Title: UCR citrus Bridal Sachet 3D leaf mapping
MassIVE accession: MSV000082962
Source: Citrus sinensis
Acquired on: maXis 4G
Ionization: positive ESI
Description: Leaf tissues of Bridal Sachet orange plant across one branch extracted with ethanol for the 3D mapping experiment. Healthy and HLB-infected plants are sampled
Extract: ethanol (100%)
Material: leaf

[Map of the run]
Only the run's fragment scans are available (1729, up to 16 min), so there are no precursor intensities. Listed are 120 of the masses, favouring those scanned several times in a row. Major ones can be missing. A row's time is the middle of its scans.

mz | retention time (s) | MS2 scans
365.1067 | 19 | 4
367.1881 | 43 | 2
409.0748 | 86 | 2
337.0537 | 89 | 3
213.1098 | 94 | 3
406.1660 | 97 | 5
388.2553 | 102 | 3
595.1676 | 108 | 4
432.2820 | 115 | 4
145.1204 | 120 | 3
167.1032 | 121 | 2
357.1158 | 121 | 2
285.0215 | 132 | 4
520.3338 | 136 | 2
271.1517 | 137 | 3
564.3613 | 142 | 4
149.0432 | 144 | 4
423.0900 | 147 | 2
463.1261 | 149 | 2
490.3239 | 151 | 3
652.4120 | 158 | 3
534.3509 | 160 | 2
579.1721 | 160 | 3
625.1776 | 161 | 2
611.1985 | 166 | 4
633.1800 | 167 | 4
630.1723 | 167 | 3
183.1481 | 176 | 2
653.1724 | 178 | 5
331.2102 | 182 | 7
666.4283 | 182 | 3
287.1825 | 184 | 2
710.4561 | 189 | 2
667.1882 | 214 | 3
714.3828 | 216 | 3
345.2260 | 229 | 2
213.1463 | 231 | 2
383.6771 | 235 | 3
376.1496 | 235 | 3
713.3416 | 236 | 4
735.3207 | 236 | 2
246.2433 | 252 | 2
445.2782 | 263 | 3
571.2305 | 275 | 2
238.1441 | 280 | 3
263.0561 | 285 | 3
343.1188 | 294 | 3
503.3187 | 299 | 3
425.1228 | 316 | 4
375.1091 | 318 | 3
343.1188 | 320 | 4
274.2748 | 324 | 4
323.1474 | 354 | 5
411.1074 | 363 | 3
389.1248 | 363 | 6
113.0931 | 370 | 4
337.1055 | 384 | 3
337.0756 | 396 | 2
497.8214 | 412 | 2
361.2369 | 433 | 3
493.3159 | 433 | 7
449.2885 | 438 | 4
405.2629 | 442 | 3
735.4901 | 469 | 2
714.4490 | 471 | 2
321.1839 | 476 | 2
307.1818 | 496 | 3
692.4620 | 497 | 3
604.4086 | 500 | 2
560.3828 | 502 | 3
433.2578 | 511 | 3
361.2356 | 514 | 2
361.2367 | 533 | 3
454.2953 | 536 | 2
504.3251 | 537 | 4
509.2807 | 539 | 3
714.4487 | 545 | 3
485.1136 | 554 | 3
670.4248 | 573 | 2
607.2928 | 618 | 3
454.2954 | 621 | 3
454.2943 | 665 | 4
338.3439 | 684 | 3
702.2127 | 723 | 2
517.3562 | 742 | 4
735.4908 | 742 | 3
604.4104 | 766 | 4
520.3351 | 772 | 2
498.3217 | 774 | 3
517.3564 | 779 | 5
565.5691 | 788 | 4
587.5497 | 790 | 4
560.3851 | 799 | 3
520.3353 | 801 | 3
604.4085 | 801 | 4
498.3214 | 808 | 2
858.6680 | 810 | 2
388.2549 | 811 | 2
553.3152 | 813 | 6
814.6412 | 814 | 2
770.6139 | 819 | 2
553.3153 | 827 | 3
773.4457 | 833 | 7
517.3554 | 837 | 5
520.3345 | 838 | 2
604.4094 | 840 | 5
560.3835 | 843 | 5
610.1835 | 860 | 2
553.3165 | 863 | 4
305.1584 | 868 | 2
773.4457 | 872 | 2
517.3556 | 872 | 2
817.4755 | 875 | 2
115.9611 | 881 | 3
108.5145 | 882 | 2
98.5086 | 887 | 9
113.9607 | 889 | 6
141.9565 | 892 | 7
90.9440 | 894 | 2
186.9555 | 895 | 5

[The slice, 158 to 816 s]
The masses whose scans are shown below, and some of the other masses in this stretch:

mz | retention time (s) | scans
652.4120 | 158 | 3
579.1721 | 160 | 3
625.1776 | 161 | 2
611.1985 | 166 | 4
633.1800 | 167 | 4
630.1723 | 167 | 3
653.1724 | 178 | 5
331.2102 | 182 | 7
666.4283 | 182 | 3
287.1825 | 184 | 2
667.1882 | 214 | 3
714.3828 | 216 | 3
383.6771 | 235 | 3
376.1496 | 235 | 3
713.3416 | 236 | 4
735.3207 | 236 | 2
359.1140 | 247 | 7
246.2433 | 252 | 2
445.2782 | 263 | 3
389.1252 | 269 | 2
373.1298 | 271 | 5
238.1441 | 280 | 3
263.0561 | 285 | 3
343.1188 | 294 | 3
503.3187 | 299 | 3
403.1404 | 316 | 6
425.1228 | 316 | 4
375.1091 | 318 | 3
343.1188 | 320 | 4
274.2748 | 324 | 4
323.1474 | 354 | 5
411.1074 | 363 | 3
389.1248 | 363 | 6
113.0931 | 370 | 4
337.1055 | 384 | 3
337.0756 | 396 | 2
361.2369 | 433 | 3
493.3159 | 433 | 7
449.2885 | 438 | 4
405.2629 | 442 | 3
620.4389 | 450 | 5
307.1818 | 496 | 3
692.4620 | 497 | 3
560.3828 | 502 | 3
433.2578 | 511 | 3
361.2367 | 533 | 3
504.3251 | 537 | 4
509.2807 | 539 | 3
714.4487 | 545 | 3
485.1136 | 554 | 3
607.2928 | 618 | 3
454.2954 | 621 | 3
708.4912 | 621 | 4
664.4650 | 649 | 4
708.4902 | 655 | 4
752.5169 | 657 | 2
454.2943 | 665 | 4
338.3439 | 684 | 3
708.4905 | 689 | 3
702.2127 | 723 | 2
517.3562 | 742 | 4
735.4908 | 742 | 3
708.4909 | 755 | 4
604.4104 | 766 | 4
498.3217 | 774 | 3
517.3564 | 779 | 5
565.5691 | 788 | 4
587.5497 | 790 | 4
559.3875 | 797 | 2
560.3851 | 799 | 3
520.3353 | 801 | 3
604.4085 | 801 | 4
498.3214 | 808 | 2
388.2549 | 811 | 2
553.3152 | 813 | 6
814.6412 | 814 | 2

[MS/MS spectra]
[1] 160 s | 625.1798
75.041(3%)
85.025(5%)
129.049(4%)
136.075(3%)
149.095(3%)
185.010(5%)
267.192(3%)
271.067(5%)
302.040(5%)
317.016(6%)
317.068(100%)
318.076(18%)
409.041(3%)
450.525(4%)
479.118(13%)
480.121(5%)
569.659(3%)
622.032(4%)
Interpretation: Ion formula C28H33O16+; adduct and structure open.
Peak formulas, by exact mass: 271.067 C8H15O10+; 317.068 C9H17O12+; 479.118 C22H23O12+

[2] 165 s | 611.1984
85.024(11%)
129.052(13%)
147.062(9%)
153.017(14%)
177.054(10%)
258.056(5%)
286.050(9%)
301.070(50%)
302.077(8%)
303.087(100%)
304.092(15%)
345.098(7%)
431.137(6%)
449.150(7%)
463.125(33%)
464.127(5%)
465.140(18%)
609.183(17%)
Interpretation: Formula C28H34O15, ion [M+H]+. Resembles Hesperidin (c12c(O)cc(OC3OC(COC4OC(C)C(O)C(O)C4O)C(O)C(O)C3O)cc1OC(c1ccc(OC)c(O)c1)CC2=O) but not peak for peak; possibly an isomer. Ambiguous: Neohesperidin (COc1ccc(C2CC(=O)c3c(O)cc(OC4OC(CO)C(O)C(O)C4OC4OC(C)C(O)C(O)C4O)cc3O2)cc1O) fits too.
Peak formulas, by exact mass: 153.017 C7H5O4+; 177.054 C10H9O3+; 301.070 C16H13O6+; 303.087 C16H15O6+; 345.098 C18H17O7+; 431.137 C15H27O14+; 465.140 C22H25O11+

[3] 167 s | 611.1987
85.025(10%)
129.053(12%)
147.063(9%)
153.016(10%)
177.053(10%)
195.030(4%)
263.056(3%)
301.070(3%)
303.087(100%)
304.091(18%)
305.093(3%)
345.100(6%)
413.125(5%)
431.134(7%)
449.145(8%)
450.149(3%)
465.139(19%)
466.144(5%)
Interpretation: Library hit: Hesperidin; C28H34O15; [M+H]+; COc1ccc(C2CC(=O)c3c(O)cc(OC4OC(COC5OC(C)C(O)C(O)C5O)C(O)C(O)C4O)cc3O2)cc1O. The spectrum does not separate it from 7-[(2-O-alpha-L-Rhamnopyranosyl-beta-D-glucopyranosyl)oxy]-4',5-dihydroxy-3'-methoxyflavanone (COc1cc(C2CC(=O)c3c(O)cc(OC4OC(CO)C(O)C(O)C4OC4OC(C)C(O)C(O)C4O)cc3O2)ccc1O). (Phenylpropanoids and polyketides > Flavonoids).
Peak formulas, by exact mass: 129.053 C6H9O3+; 177.053 C10H9O3+; 195.030 C9H7O5+; 263.056 C13H11O6+; 303.087 C16H15O6+; 345.100 C11H21O12+; 431.134 C22H23O9+; 449.145 C22H25O10+; 465.139 C22H25O11+

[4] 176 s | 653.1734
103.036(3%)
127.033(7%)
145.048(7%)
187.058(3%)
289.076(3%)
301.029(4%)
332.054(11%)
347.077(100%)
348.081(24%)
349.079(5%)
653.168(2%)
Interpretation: Ion formula C29H33O17+; adduct and structure open.
Peak formulas, by exact mass: 145.048 C6H9O4+; 347.077 C17H15O8+; 653.168 C29H33O17+ precursor

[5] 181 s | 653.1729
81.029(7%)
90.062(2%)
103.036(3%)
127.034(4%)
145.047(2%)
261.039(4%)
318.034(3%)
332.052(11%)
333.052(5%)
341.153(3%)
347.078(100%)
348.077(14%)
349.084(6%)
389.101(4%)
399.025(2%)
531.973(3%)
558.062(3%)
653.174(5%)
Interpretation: Likely formula C29H32O17 ([M+H]+, ion C29H33O17+).
Peak formulas, by exact mass: 347.078 C10H19O13+; 653.174 C29H33O17+ precursor
Structure candidates for C29H32O17 [M+H]+, most likely first: COc1cc(-c2oc3c(OC)c(O)cc(O)c3c(=O)c2OC2OC(COC(=O)CC(C)(O)CC(=O)O)C(O)C(O)C2O)ccc1O: 0.29; COc1cc(-c2oc3cc(O)c(OC)c(O)c3c(=O)c2OC2OC(COC(=O)CC(C)(O)CC(=O)O)C(O)C(O)C2O)ccc1O (in silico): 0.07; none of these: 0.64

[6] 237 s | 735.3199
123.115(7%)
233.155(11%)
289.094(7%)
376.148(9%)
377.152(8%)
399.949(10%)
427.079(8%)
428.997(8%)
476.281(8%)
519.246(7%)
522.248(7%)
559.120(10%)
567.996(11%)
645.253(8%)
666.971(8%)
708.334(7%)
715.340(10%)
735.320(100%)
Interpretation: Tentative composition C37H44N8NaO7+. This scan alone may not settle the call.

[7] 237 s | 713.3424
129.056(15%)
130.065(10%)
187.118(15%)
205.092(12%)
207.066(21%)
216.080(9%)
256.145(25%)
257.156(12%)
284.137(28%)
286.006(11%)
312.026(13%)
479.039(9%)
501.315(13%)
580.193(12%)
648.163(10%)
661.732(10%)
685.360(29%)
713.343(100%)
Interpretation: Likely formula C37H44N8O7 ([M+H]+, ion C37H45N8O7+). This scan alone may not settle the call.
Peak formulas, by exact mass: 130.065 C9H8N+; 187.118 C7H15N4O2+; 205.092 C6H13N4O4+; 216.080 C16H10N+; 257.156 C6H21N6O5+; 713.343 C37H45N8O7+ precursor
Structure candidates for C37H44N8O7 [M+H]+, most likely first: CC1NC(=O)CNC(=O)CNC(=O)C(Cc2ccccc2)NC(=O)C(Cc2c[nH]c3ccccc23)NC(=O)C2CCCN2C(=O)C2CCCN2C1=O (in silico): 0.19; none of these: 0.81

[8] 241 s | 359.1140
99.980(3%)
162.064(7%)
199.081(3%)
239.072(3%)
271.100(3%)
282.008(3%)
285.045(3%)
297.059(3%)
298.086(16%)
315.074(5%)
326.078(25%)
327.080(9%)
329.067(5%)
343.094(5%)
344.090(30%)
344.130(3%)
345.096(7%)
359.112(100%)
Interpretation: Likely formula C19H18O7 ([M+H]+, ion C19H19O7+). Likely class: Flavonoids.
Peak formulas, by exact mass: 329.067 C17H13O7+ loss of C2H6; 359.112 C19H19O7+ precursor
Structure candidates for C19H18O7 [M+H]+, most likely first: 4-(3-hydroxy-4-methoxyphenyl)-5,6,7-trimethoxychromen-2-one, COc1ccc(-c2cc(=O)oc3cc(OC)c(OC)c(OC)c23)cc1O: 0.10; 3'-Hydroxy-4',5',7,8-tetramethoxyflavone, COc1cc(-c2cc(=O)c3ccc(OC)c(OC)c3o2)cc(O)c1OC: 0.08; 8-Hydroxy-5,7,3',4'-tetramethoxy-4-phenylcoumarin, COc1ccc(-c2cc(=O)oc3c(O)c(OC)cc(OC)c23)cc1OC: 0.04; 4-(4-hydroxy-3-methoxyphenyl)-5,6,7-trimethoxychromen-2-one, COc1cc(-c2cc(=O)oc3cc(OC)c(OC)c(OC)c23)ccc1O: 0.03; COc1cccc(-c2oc3c(OC)c(OC)ccc3c(=O)c2O)c1OC: 0.03; none of these: 0.72

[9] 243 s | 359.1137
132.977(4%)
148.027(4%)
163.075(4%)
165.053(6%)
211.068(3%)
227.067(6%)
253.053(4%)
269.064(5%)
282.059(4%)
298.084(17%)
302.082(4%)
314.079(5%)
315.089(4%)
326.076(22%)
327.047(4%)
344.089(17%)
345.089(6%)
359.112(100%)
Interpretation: Likely formula C19H18O7 ([M+H]+, ion C19H19O7+). Likely class: Flavonoids.
Peak formulas, by exact mass: 132.977 C3HO6+; 163.075 C10H11O2+; 165.053 C9H9O3+; 269.064 C12H13O7+ loss of C7H6; 359.112 C19H19O7+ precursor

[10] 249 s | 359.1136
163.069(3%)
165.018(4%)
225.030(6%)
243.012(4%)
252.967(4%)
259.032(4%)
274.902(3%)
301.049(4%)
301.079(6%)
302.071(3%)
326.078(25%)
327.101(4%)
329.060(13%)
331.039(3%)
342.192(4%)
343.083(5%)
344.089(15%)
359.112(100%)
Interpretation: Tentative composition C19H19O7+.

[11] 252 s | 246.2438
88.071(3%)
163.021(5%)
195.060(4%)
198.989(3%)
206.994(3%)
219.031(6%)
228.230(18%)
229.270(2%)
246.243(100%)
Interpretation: Likely formula C14H31NO2 ([M+H]+, ion C14H32NO2+).

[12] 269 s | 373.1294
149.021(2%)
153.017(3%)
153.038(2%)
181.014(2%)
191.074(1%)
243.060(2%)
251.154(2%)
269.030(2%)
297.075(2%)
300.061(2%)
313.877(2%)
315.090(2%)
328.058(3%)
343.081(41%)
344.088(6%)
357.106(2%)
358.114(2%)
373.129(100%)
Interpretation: Likely formula C20H20O7 ([M+H]+, ion C20H21O7+). Likely class: Flavonoids.
Peak formulas, by exact mass: 149.021 C8H5O3+; 153.017 C7H5O4+; 181.014 C8H5O5+; 343.081 C18H15O7+ loss of C2H6; 373.129 C20H21O7+ precursor

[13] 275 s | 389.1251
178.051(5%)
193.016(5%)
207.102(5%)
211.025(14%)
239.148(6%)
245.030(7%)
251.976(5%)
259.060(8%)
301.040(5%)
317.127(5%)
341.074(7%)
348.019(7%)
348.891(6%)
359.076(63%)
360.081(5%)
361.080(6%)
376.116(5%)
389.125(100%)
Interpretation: Likely formula C20H20O8 ([M+H]+, ion C20H21O8+). This scan alone may not settle the call.
Peak formulas, by exact mass: 207.102 C12H15O3+; 211.025 C9H7O6+; 245.030 C9H9O8+; 259.060 C14H11O5+; 359.076 C18H15O8+ loss of C2H6; 389.125 C20H21O8+ precursor
Structure candidates for C20H20O8 [M+H]+, most likely first: 3'-Demethylnobiletin, COc1ccc(-c2cc(=O)c3c(OC)c(OC)c(OC)c(OC)c3o2)cc1O: 0.11; 4'-hydroxy-3',5,6,7,8-pentamethoxyflavone, COc1cc(-c2cc(=O)c3c(OC)c(OC)c(OC)c(OC)c3o2)ccc1O: 0.05; none of these: 0.84

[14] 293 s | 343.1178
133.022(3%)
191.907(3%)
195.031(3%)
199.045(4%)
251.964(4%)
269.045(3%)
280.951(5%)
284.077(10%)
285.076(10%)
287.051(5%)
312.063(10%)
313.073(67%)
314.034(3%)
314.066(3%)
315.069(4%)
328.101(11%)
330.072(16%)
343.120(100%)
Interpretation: Likely formula C19H18O6 ([M+H]+, ion C19H19O6+).
Peak formulas, by exact mass: 269.045 C15H9O5+ loss of C4H10O; 285.076 C16H13O5+ loss of C3H6O; 313.073 C17H13O6+ loss of C2H6; 343.120 C19H19O6+ precursor
Structure candidates for C19H18O6 [M+H]+, most likely first: 6-Demethoxytangeretin, COc1ccc(-c2cc(=O)c3c(OC)cc(OC)c(OC)c3o2)cc1: 0.38; Scutellarein tetramethyl ether, COc1ccc(-c2cc(=O)c3c(OC)c(OC)c(OC)cc3o2)cc1: 0.03; none of these: 0.59

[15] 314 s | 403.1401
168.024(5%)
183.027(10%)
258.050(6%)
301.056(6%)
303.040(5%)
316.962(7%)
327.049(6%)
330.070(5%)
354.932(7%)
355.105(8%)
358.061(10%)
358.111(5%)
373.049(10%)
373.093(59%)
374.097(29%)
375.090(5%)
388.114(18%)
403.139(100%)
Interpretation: Likely formula C21H22O8 ([M+H]+, ion C21H23O8+). Likely class: Flavonoids.
Peak formulas, by exact mass: 183.027 C8H7O5+; 373.093 C19H17O8+ loss of C2H6; 403.139 C21H23O8+ precursor
Structure candidates for C21H22O8 [M+H]+, most likely first: Nobiletin, COc1ccc(-c2cc(=O)c3c(OC)c(OC)c(OC)c(OC)c3o2)cc1OC: 0.26; COc1ccc(OC)c(-c2cc(=O)c3c(OC)c(OC)c(OC)c(OC)c3o2)c1: 0.12; 3-Methoxytangeretin, COc1ccc(-c2oc3c(OC)c(OC)c(OC)c(OC)c3c(=O)c2OC)cc1: 0.03; none of these: 0.59

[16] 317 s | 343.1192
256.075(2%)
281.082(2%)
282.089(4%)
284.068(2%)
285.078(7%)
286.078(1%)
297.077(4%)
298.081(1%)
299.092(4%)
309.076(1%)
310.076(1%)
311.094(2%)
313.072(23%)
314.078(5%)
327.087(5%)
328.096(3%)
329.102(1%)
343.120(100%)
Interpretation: Formula C19H18O6, ion [M+H]+. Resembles Scutellarein tetramethyl ether (COc1ccc(-c2cc(=O)c3c(OC)c(OC)c(OC)cc3o2)cc1) but not peak for peak; possibly an isomer.
Peak formulas, by exact mass: 281.082 C17H13O4+ loss of C2H6O2; 297.077 C17H13O5+ loss of C2H6O; 299.092 C17H15O5+ loss of C2H4O; 309.076 C18H13O5+; 313.072 C17H13O6+ loss of C2H6; 327.087 C18H15O6+ loss of CH4; 343.120 C19H19O6+ precursor

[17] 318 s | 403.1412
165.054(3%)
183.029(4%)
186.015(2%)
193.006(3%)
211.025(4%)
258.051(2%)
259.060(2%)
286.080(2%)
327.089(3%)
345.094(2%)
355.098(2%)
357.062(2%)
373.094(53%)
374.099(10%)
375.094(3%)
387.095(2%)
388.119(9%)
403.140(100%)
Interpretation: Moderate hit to Nobiletin, c1c(-c2cc(=O)c3c(OC)c(OC)c(OC)c(OC)c3o2)ccc(OC)c1OC; C21H22O8 as [M+H]+. The formula is firmer than the structure.
Peak formulas, by exact mass: 165.054 C9H9O3+; 183.029 C8H7O5+; 345.094 C18H17O7+ loss of C3H6O; 373.094 C19H17O8+ loss of C2H6; 403.140 C21H23O8+ precursor

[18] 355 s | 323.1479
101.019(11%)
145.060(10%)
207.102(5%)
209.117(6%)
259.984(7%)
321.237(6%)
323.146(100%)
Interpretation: Likely formula C15H24O6 ([M+Na]+, ion C15H24NaO6+). Another ion of the same compound would help confirm this.
Peak formulas, by exact mass: 101.019 C2H6NaO3+; 145.060 C8H10NaO+; 207.102 C12H15O3+; 209.117 C12H17O3+; 323.146 C15H24NaO6+ precursor

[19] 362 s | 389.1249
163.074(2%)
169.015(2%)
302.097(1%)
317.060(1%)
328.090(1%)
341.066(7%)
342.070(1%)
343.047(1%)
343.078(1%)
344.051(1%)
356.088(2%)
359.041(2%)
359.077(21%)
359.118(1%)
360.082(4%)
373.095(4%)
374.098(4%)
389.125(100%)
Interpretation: Formula C20H20O8, ion [M+H]+. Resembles 5-Demethylnobiletin (COc1ccc(-c2cc(=O)c3c(O)c(OC)c(OC)c(OC)c3o2)cc1OC) but not peak for peak; possibly an isomer.
Peak formulas, by exact mass: 163.074 C10H11O2+; 341.066 C18H13O7+; 343.078 C18H15O7+ loss of C2H6O; 359.077 C18H15O8+ loss of C2H6; 389.125 C20H21O8+ precursor

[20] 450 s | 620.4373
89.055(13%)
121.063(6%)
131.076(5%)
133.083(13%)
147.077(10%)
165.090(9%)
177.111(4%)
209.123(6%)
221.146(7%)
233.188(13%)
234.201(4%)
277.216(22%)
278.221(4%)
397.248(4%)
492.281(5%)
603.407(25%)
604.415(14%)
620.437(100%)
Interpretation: Ion formula C32H62NO10+; adduct and structure open. Likely class: Benzene and substituted derivatives.
Peak formulas, by exact mass: 121.063 C8H9O+; 165.090 C10H13O2+; 277.216 C18H29O2+; 492.281 C23H42NO10+; 603.407 C32H59O10+ loss of NH3; 620.437 C32H62NO10+ precursor

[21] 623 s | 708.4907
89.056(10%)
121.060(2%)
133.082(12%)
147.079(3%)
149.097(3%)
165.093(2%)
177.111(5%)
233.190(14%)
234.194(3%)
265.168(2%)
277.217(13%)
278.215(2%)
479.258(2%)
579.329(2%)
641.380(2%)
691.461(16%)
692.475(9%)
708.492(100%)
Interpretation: Likely formula C36H66O12 ([M+NH4]+, ion C36H70NO12+).
Peak formulas, by exact mass: 147.079 C10H11O+; 149.097 C10H13O+; 277.217 C18H29O2+; 691.461 C36H67O12+ loss of NH3; 708.492 C36H70NO12+ precursor
Structure candidates for C36H66O12 [M+NH4]+, most likely first: Octoxynol-11, CC(C)(C)CC(C)(C)c1ccc(OCCOCCOCCOCCOCCOCCOCCOCCOCCOCCOCCO)cc1: 0.51; CCCCCCCCc1ccc(OCCOCCOCCOCCOCCOCCOCCOCCOCCOCCOCCO)cc1: 0.11; none of these: 0.38

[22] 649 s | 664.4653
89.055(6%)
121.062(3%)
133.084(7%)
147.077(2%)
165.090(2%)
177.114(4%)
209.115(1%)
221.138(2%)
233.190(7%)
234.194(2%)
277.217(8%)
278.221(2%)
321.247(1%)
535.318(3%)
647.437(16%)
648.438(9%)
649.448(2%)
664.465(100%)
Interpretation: Ion formula C34H66NO11+; adduct and structure open.
Peak formulas, by exact mass: 165.090 C10H13O2+; 209.115 C12H17O3+; 221.138 C10H21O5+; 277.217 C18H29O2+; 647.437 C34H63O11+ loss of NH3; 664.465 C34H66NO11+ precursor

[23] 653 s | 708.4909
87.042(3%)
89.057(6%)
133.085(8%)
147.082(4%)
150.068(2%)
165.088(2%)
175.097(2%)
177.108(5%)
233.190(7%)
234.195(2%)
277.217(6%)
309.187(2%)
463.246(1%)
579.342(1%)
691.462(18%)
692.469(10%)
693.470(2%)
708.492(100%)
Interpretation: Likely formula C36H66O12 ([M+NH4]+, ion C36H70NO12+).
Peak formulas, by exact mass: 175.097 C8H15O4+; 277.217 C18H29O2+; 309.187 C14H29O7+; 691.462 C36H67O12+ loss of NH3; 708.492 C36H70NO12+ precursor
Structure candidates for C36H66O12 [M+NH4]+, most likely first: Octoxynol-11, CC(C)(C)CC(C)(C)c1ccc(OCCOCCOCCOCCOCCOCCOCCOCCOCCOCCOCCO)cc1: 0.51; CCCCCCCCc1ccc(OCCOCCOCCOCCOCCOCCOCCOCCOCCOCCOCCO)cc1: 0.11; none of these: 0.38

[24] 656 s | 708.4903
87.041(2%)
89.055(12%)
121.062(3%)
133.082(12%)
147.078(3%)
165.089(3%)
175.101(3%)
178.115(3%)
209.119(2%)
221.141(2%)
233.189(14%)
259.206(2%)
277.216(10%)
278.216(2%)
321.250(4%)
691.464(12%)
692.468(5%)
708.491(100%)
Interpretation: Ion formula C36H70NO12+; adduct and structure open.
Peak formulas, by exact mass: 147.078 C10H11O+; 165.089 C10H13O2+; 259.206 C18H27O+; 277.216 C18H29O2+; 691.464 C36H67O12+ loss of NH3; 708.491 C36H70NO12+ precursor

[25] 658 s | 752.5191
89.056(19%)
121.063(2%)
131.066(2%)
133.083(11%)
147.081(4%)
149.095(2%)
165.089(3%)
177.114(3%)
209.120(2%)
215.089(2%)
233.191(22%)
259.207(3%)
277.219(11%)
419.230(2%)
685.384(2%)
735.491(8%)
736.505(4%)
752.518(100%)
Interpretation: Likely formula C38H70O13 ([M+NH4]+, ion C38H74NO13+).
Peak formulas, by exact mass: 147.081 C10H11O+; 149.095 C10H13O+; 165.089 C10H13O2+; 215.089 C10H15O5+; 259.207 C18H27O+; 735.491 C38H71O13+ loss of NH3; 752.518 C38H74NO13+ precursor
Structure candidates for C38H70O13 [M+NH4]+, most likely first: CC(C)(C)CC(C)(C)c1ccc(OCCOCCOCCOCCOCCOCCOCCOCCOCCOCCOCCOCCO)cc1: 0.56; CCCCCCCCc1ccc(OCCOCCOCCOCCOCCOCCOCCOCCOCCOCCOCCOCCO)cc1: 0.08; none of these: 0.36

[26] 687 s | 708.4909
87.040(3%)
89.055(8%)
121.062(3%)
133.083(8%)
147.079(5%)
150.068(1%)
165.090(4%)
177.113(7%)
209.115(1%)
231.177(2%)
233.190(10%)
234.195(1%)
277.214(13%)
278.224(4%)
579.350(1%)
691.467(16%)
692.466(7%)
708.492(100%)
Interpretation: Likely formula C36H66O12 ([M+NH4]+, ion C36H70NO12+).
Peak formulas, by exact mass: 147.079 C10H11O+; 165.090 C10H13O2+; 209.115 C12H17O3+; 277.214 C18H29O2+; 691.467 C36H67O12+ loss of NH3; 708.492 C36H70NO12+ precursor
Structure candidates for C36H66O12 [M+NH4]+, most likely first: Octoxynol-11, CC(C)(C)CC(C)(C)c1ccc(OCCOCCOCCOCCOCCOCCOCCOCCOCCOCCOCCO)cc1: 0.51; CCCCCCCCc1ccc(OCCOCCOCCOCCOCCOCCOCCOCCOCCOCCOCCO)cc1: 0.11; none of these: 0.38

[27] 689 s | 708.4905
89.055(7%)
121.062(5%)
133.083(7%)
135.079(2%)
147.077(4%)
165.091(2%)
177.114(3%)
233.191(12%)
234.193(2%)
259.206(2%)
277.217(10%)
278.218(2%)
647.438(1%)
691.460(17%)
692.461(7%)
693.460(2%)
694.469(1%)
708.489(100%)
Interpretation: Ion formula C36H70NO12+; adduct and structure open.
Peak formulas, by exact mass: 135.079 C9H11O+; 165.091 C10H13O2+; 259.206 C18H27O+; 277.217 C18H29O2+; 647.438 C34H63O11+ loss of C2H7NO; 691.460 C36H67O12+ loss of NH3; 694.469 C35H68NO12+ loss of CH2; 708.489 C36H70NO12+ precursor

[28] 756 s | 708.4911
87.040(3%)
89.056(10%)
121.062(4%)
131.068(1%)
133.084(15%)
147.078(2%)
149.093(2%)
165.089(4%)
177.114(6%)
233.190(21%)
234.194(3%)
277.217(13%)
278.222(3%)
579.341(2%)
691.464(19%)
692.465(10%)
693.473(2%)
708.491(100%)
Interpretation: Ion formula C36H70NO12+; adduct and structure open.
Peak formulas, by exact mass: 131.068 C6H11O3+; 165.089 C10H13O2+; 277.217 C18H29O2+; 691.464 C36H67O12+ loss of NH3; 708.491 C36H70NO12+ precursor

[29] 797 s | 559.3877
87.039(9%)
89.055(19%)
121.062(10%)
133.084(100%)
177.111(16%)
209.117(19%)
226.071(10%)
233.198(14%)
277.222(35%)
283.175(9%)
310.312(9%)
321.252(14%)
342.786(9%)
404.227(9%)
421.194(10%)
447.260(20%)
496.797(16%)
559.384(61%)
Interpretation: Ion formula C30H55O9+; adduct and structure open. Another ion of the same compound would help confirm this.
Peak formulas, by exact mass: 209.117 C12H17O3+; 283.175 C12H27O7+; 447.260 C22H39O9+; 559.384 C30H55O9+ precursor

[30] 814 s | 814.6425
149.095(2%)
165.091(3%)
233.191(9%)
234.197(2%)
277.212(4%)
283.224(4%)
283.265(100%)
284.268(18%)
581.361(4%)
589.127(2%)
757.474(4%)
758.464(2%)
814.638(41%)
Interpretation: Likely formula C46H84O10 ([M+NH4]+, ion C46H88NO10+).
Peak formulas, by exact mass: 283.224 C17H31O3+; 283.265 C18H35O2+; 814.638 C46H88NO10+ precursor
Structure candidates for C46H84O10 [M+NH4]+, most likely first: CCCCCCCCCCCCCCCC(=O)OCCOCCOCCOCCOCCOCCOCCOCCOc1ccc(CCCCCCCC)cc1: 0.45; none of these: 0.55

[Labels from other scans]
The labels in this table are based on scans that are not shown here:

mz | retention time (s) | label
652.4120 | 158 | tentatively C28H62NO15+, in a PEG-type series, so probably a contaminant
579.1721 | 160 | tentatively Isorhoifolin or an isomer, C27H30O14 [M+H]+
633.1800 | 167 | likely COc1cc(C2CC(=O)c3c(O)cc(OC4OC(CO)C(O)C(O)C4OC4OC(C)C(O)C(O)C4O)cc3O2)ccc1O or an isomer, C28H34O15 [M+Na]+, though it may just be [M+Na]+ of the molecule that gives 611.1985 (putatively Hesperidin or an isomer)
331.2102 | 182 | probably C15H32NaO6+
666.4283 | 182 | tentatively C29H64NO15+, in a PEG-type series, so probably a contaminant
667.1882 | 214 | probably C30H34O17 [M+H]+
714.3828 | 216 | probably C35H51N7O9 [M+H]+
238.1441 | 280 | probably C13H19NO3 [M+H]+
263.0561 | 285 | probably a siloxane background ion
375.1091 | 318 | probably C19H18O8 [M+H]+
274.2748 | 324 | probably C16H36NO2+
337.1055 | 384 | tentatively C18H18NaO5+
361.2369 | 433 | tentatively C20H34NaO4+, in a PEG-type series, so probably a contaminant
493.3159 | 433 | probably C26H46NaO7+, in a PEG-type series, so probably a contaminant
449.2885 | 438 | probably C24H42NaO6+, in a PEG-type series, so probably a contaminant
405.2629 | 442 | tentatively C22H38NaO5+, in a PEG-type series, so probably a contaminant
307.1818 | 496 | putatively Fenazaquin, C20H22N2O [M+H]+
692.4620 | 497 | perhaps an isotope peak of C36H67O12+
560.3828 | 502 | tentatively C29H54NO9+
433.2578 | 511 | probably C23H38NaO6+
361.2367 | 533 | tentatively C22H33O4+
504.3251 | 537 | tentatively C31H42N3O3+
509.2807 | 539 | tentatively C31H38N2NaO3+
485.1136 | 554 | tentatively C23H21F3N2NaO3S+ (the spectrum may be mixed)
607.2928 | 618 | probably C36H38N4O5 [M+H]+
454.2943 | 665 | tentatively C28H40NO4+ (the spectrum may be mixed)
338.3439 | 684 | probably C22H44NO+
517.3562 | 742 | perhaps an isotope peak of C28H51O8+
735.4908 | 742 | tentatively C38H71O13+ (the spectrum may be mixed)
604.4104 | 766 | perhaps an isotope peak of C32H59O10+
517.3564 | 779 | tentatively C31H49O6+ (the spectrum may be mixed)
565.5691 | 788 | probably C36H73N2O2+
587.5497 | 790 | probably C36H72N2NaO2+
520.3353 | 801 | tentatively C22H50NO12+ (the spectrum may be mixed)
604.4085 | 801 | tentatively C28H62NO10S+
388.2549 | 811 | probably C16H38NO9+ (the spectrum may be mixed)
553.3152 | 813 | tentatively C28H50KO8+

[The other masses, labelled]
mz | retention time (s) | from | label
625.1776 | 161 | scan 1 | C28H33O16+
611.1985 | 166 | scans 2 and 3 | putatively Hesperidin or an isomer, C28H34O15 [M+H]+
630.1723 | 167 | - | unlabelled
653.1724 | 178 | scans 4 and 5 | probably C29H32O17 [M+H]+
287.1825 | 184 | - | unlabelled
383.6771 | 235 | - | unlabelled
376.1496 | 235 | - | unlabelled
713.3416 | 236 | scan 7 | probably C37H44N8O7 [M+H]+
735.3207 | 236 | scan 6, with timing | probably [M+Na]+ of the molecule that gives 713.3416 (C37H44N8O7)
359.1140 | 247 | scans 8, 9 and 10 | probably C19H18O7 [M+H]+
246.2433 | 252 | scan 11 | probably C14H31NO2 [M+H]+
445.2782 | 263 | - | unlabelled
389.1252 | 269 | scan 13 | probably C20H20O8 [M+H]+
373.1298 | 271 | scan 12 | probably C20H20O7 [M+H]+
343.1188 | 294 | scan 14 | probably C19H18O6 [M+H]+
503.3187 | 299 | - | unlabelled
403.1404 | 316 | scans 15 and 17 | tentatively Nobiletin or an isomer, C21H22O8 [M+H]+
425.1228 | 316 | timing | probably [M+Na]+ of the molecule that gives 403.1404 (tentatively Nobiletin or an isomer)
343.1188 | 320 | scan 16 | tentatively Scutellarein tetramethyl ether or an isomer, C19H18O6 [M+H]+
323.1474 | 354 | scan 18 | probably C15H24O6 [M+Na]+
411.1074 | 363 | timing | probably [M+Na]+ of the molecule that gives 389.1248 (tentatively 5-Demethylnobiletin or an isomer)
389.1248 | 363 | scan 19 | tentatively 5-Demethylnobiletin or an isomer, C20H20O8 [M+H]+
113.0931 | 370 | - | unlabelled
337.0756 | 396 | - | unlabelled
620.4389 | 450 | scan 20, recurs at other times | C32H62NO10+ (perhaps background, or a peak's tail)
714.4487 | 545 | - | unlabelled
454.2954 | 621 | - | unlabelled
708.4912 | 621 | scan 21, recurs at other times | probably C36H66O12 [M+NH4]+ (perhaps background, or a peak's tail)
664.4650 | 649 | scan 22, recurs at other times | C34H66NO11+ (perhaps background, or a peak's tail)
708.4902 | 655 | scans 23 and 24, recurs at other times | probably C36H66O12 [M+NH4]+ (perhaps background, or a peak's tail)
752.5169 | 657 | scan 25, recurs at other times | probably C38H70O13 [M+NH4]+ (perhaps background, or a peak's tail)
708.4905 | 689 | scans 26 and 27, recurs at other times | probably C36H66O12 [M+NH4]+ (perhaps background, or a peak's tail)
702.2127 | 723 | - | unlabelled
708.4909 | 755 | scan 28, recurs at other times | C36H70NO12+ (perhaps background, or a peak's tail)
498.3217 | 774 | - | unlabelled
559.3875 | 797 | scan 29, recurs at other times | probably C30H55O9+ (perhaps background, or a peak's tail)
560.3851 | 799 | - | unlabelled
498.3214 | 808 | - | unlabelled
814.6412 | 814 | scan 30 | probably C46H84O10 [M+NH4]+

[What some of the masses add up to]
- At 236 s, 2 masses probably come from one molecule, C37H44N8O7: 713.3416 [M+H]+ and 735.3207 [M+Na]+.
- At 316 s, 2 masses probably come from one molecule, tentatively Nobiletin or an isomer (C21H22O8): 403.1404 [M+H]+ and 425.1228 [M+Na]+.
- At 363 s, 2 masses probably come from one molecule, tentatively 5-Demethylnobiletin or an isomer (C20H20O8): 389.1248 [M+H]+ and 411.1074 [M+Na]+.